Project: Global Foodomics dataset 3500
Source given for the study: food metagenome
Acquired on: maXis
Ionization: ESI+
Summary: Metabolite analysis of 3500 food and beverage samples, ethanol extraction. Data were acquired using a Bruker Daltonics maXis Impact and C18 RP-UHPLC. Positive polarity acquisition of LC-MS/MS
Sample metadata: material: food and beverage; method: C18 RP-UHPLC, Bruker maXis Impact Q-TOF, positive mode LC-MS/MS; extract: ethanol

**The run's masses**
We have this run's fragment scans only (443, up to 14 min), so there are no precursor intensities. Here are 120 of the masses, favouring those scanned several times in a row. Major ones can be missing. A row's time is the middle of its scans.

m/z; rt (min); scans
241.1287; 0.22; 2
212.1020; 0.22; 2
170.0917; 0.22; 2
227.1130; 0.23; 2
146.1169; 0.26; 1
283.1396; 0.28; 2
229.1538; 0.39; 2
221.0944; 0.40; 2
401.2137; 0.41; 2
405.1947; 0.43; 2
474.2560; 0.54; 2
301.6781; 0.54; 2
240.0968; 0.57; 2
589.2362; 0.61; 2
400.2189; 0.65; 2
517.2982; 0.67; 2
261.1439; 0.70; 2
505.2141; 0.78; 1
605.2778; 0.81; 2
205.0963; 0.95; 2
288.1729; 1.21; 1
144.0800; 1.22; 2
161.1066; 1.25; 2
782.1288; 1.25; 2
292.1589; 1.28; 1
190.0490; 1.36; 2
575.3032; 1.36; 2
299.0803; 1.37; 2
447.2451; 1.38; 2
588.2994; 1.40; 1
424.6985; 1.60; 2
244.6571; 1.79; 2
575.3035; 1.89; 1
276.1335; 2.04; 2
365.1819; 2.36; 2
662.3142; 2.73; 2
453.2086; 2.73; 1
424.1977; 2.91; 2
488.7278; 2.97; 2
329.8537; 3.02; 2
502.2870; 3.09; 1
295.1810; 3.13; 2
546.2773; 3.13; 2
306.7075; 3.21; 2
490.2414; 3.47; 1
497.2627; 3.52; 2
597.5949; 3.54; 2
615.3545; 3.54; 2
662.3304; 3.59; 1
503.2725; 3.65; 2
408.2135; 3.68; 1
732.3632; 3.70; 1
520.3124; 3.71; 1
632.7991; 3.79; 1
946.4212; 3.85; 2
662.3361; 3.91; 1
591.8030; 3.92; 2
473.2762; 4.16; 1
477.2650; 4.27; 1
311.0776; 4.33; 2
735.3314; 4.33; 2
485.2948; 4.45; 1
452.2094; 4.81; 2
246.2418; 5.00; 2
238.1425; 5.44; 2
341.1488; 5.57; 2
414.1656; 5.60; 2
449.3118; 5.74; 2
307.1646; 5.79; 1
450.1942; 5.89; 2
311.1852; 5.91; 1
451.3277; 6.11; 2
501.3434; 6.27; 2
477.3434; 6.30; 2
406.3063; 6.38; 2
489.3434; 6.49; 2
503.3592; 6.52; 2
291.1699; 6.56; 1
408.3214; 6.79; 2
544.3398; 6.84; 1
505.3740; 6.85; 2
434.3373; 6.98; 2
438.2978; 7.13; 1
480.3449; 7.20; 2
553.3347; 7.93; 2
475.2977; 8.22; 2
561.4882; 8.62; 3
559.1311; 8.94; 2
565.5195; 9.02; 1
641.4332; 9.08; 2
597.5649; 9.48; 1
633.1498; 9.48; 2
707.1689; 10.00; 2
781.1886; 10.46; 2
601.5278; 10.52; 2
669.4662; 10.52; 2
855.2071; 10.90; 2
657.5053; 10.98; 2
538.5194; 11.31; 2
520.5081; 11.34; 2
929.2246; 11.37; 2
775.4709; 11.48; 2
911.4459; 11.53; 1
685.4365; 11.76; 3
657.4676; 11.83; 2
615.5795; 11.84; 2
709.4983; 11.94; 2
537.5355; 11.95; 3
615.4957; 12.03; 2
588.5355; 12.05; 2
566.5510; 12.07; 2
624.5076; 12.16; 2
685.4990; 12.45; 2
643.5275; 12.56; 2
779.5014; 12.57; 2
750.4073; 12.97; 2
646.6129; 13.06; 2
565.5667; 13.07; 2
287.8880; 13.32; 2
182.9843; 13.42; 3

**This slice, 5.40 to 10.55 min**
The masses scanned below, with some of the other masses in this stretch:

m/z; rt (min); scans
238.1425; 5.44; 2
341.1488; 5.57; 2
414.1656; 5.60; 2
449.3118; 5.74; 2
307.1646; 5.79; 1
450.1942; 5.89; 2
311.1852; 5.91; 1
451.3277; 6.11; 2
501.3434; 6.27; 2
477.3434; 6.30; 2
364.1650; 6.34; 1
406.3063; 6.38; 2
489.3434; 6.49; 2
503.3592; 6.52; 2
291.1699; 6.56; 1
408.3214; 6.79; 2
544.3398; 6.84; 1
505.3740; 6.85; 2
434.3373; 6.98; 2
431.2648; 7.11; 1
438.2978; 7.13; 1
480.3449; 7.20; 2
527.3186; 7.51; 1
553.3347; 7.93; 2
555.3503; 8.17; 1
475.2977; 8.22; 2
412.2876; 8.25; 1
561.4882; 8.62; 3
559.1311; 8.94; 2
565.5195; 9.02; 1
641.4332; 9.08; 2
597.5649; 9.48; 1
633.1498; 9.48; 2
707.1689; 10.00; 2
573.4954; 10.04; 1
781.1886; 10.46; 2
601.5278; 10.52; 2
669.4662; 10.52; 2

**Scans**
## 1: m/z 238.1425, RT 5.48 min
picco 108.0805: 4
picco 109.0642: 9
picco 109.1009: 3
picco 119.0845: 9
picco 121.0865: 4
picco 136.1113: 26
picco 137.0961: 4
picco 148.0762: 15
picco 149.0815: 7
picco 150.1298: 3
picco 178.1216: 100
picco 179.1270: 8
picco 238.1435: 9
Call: Ion C13H20NO3+, likely [M+H]+ of C13H19NO3; structure open.
Assigned peaks:
  108.0805: C7H10N+
  109.0642: C7H9O+
  119.0845: C9H11+
  136.1113: C9H14N+
  148.0762: C9H10NO+ loss of C4H10O2
  178.1216: C11H16NO+ loss of C2H4O2
  238.1435: C13H20NO3+ (precursor)

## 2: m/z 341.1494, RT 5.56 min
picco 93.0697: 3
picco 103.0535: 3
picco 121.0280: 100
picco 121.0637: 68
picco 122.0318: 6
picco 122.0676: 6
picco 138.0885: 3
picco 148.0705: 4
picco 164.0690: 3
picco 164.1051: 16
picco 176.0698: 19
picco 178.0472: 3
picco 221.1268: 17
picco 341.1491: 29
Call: Ion C19H21N2O4+, likely [M+H]+ of C19H20N2O4; structure open.
Assigned peaks:
  121.0280: C7H5O2+
  121.0637: C8H9O+
  164.1051: C10H14NO+
  176.0698: C10H10NO2+
  221.1268: C12H17N2O2+
  341.1491: C19H21N2O4+ (precursor)

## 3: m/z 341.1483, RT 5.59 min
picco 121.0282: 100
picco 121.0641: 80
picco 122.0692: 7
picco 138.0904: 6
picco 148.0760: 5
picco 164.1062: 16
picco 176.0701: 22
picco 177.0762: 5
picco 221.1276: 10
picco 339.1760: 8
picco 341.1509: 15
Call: Ion C19H21N2O4+, likely [M+H]+ of C19H20N2O4; structure open.
Assigned peaks:
  121.0282: C7H5O2+
  121.0641: C8H9O+
  138.0904: C8H12NO+
  148.0760: C9H10NO+
  164.1062: C10H14NO+
  176.0701: C10H10NO2+
  221.1276: C12H17N2O2+
  341.1509: C19H21N2O4+ (precursor)

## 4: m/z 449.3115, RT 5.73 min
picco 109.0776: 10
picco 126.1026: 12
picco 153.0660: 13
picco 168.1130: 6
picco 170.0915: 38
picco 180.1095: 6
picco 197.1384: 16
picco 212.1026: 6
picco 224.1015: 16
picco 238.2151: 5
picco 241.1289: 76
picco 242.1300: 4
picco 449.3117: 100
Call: Formula candidates: C24H41N4O4+, score 0.10.

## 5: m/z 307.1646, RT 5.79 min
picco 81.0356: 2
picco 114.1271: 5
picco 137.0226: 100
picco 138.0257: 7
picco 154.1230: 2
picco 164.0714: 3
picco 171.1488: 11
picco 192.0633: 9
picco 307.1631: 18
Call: Formula candidates: C16H23N2O4+, score 0.71. Top candidate: [M+H]+ of C16H22N2O4. If C16H23N2O4+: peaks explained: 192.0633 C10H10NO3+, 171.1488 C9H19N2O+, 137.0226 C7H5O3+, 114.1271 C7H16N+.

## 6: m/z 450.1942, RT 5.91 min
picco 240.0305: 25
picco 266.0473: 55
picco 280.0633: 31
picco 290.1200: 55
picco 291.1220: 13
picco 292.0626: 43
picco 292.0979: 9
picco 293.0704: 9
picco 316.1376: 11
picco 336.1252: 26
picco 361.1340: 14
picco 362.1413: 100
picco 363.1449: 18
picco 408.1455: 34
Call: Best ion formula, uncertain: C23H32NO6S+.
Assigned peaks:
  266.0473: C12H12NO4S+
  280.0633: C13H14NO4S+
  290.1200: C16H20NO2S+
  292.0626: C14H14NO4S+
  292.0979: C15H18NO3S+
  316.1376: C18H22NO2S+
  336.1252: C17H22NO4S+
  362.1413: C19H24NO4S+ loss of C4H8O2
  408.1455: C20H26NO6S+ loss of C3H6

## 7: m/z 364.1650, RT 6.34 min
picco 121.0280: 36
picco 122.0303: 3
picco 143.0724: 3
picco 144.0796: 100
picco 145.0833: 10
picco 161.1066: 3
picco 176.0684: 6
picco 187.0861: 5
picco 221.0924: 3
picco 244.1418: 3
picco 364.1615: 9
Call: Ion C21H22N3O3+, likely [M+H]+ of C21H21N3O3; structure open.
Assigned peaks:
  121.0280: C7H5O2+
  144.0796: C10H10N+
  176.0684: C10H10NO2+
  187.0861: C11H11N2O+
  364.1615: C21H22N3O3+ (precursor)

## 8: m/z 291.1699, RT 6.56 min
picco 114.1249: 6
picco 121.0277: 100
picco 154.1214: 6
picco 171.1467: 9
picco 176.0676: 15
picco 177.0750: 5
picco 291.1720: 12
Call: Ion C16H23N2O3+, likely [M+H]+ of C16H22N2O3; structure open.
Assigned peaks:
  121.0277: C7H5O2+
  154.1214: C9H16NO+
  291.1720: C16H23N2O3+ (precursor)

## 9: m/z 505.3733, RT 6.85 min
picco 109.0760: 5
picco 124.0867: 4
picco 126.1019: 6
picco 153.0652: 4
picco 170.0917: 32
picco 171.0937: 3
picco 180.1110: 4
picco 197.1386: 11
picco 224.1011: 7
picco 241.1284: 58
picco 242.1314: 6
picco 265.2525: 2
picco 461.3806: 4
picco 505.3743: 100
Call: Tentatively CCCCCCCCC=CCCCCCCCC(=O)NCCC(=O)NC(Cc1cncn1C)C(=O)O or a related isomer (C28H48N4O4, [M+H]+). Likely class: Carboxylic acids and derivatives.
Assigned peaks:
  109.0760: C6H9N2+
  124.0867: C6H10N3+
  126.1019: C6H12N3+
  153.0652: C7H9N2O2+
  170.0917: C7H12N3O2+
  180.1110: C9H14N3O+
  197.1386: C9H17N4O+
  224.1011: C10H14N3O3+
  241.1284: C10H17N4O3+
  461.3806: C27H49N4O2+ loss of CO2
  505.3743: C28H49N4O4+ (precursor)

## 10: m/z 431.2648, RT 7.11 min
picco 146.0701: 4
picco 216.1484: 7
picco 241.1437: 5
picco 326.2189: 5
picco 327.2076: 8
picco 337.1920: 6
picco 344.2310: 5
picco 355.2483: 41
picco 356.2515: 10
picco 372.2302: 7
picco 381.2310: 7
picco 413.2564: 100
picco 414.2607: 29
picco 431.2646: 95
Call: Formula candidates: C23H35N4O4+, score 0.36.

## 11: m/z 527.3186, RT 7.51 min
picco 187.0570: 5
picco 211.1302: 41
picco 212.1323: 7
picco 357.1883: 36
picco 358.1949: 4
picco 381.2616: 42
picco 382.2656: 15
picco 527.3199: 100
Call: [M+Na]+ of C26H48O9; probably Rha-C10-C10, CCCCCCCC(CC(=O)O)OC(=O)CC(CCCCCCC)OC1OC(C)C(O)C(O)C1O or a near isomer. Likely class: Fatty Acyls.
Assigned peaks:
  187.0570: C6H12NaO5+
  527.3199: C26H48NaO9+ (precursor)

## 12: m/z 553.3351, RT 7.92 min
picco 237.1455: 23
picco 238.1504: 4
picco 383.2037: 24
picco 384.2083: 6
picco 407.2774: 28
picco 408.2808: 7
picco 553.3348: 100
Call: Ion C28H50NaO9+, likely [M+Na]+ of C28H50O9; structure open. Likely class: Fatty Acyls.

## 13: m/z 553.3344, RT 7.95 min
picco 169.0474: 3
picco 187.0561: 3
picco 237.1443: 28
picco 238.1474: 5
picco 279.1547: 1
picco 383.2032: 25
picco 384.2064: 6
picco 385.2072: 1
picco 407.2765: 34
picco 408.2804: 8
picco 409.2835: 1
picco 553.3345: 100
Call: Ion C28H50NaO9+, likely [M+Na]+ of C28H50O9; structure open. Likely class: Fatty Acyls.
Assigned peaks:
  187.0561: C6H12NaO5+
  237.1443: C12H22NaO3+
  553.3345: C28H50NaO9+ (precursor)

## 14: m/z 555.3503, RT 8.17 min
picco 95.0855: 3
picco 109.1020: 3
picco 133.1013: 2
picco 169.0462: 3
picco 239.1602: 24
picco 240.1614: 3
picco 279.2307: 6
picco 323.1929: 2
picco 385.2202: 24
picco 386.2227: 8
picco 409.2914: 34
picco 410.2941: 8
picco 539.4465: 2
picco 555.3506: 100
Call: Tentatively CCCCCCCCCC(CC(=O)OC(CCCCCCC)CC(=O)O)OC1OC(C)C(O)C(O)C1O or a related isomer (C28H52O9, [M+Na]+). Likely class: Fatty Acyls.
Structure candidates for C28H52O9 [M+Na]+, most likely first:
  CCCCCCCCCC(CC(=O)OC(CCCCCCC)CC(=O)O)OC1OC(C)C(O)C(O)C1O, p=34%
  CCCCCCCCCC(CC(=O)O)OC(=O)CC(CCCCCCC)OC1OC(C)C(O)C(O)C1O, p=8%
  none of these, p=58%
Assigned peaks:
  95.0855: C7H11+
  109.1020: C8H13+
  133.1013: C10H13+
  169.0462: C6H10NaO4+
  239.1602: C12H24NaO3+
  409.2914: C22H42NaO5+
  555.3506: C28H52NaO9+ (precursor)

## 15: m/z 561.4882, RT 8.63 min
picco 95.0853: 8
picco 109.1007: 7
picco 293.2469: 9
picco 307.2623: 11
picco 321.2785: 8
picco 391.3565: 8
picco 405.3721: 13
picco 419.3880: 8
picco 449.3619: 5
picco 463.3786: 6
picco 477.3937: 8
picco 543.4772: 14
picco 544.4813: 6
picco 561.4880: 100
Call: Best ion formula, uncertain: C36H65O4+. Likely class: Fatty Acyls.
Assigned peaks:
  95.0853: C7H11+
  109.1007: C8H13+
  293.2469: C19H33O2+
  307.2623: C20H35O2+
  321.2785: C21H37O2+
  391.3565: C26H47O2+
  405.3721: C27H49O2+
  419.3880: C28H51O2+
  449.3619: C28H49O4+
  463.3786: C29H51O4+ loss of C7H14
  477.3937: C30H53O4+ loss of C6H12
  543.4772: C36H63O3+ loss of H2O
  561.4880: C36H65O4+ (precursor)

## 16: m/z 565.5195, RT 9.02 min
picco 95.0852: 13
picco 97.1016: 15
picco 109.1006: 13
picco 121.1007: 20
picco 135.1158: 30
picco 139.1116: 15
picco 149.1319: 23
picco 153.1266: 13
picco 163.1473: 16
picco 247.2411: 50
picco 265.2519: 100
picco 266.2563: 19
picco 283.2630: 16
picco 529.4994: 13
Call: Composition C36H69O4+; not identified further. Likely class: Fatty Acyls.
Assigned peaks:
  95.0852: C7H11+
  97.1016: C7H13+
  109.1006: C8H13+
  121.1007: C9H13+
  135.1158: C10H15+
  139.1116: C9H15O+
  149.1319: C11H17+
  153.1266: C10H17O+
  163.1473: C12H19+
  247.2411: C18H31+
  265.2519: C18H33O+
  283.2630: C18H35O2+
  529.4994: C36H65O2+ loss of 2 H2O

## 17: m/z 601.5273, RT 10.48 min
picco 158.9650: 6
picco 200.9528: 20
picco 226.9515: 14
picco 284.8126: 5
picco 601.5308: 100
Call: Reads as inorganic or metal-containing ion.

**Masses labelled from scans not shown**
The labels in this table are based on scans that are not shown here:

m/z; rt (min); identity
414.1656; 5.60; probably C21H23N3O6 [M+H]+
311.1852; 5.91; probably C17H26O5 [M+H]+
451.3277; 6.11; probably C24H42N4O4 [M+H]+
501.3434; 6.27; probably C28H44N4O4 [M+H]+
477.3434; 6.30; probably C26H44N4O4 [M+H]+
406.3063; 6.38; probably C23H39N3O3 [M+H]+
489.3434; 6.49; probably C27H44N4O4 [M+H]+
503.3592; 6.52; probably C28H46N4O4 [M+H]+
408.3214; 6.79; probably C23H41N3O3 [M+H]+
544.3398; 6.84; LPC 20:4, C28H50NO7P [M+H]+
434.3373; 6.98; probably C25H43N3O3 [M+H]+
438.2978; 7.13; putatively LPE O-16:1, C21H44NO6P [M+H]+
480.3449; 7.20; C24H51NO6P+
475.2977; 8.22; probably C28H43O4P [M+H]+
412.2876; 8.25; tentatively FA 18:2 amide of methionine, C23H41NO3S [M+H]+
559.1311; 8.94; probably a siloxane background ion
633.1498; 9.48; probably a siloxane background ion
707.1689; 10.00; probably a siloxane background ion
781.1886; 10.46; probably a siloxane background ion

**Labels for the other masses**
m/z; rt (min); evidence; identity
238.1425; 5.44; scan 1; probably C13H19NO3 [M+H]+
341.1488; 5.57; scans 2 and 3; probably C19H20N2O4 [M+H]+
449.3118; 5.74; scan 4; unlabelled
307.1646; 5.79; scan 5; unlabelled
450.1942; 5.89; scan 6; tentatively C23H32NO6S+
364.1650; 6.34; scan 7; probably C21H21N3O3 [M+H]+
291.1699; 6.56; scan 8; probably C16H22N2O3 [M+H]+
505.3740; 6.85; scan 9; tentatively CCCCCCCCC=CCCCCCCCC(=O)NCCC(=O)NC(Cc1cncn1C)C(=O)O or an isomer, C28H48N4O4 [M+H]+
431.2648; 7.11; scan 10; unlabelled
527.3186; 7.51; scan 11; likely Rha-C10-C10 or an isomer, C26H48O9 [M+Na]+
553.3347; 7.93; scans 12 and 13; probably C28H50O9 [M+Na]+
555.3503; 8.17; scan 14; tentatively CCCCCCCCCC(CC(=O)OC(CCCCCCC)CC(=O)O)OC1OC(C)C(O)C(O)C1O or an isomer, C28H52O9 [M+Na]+
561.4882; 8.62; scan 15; tentatively C36H65O4+
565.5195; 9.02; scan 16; C36H69O4+
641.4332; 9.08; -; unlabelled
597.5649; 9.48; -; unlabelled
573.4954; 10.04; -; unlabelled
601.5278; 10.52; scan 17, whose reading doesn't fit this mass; unlabelled
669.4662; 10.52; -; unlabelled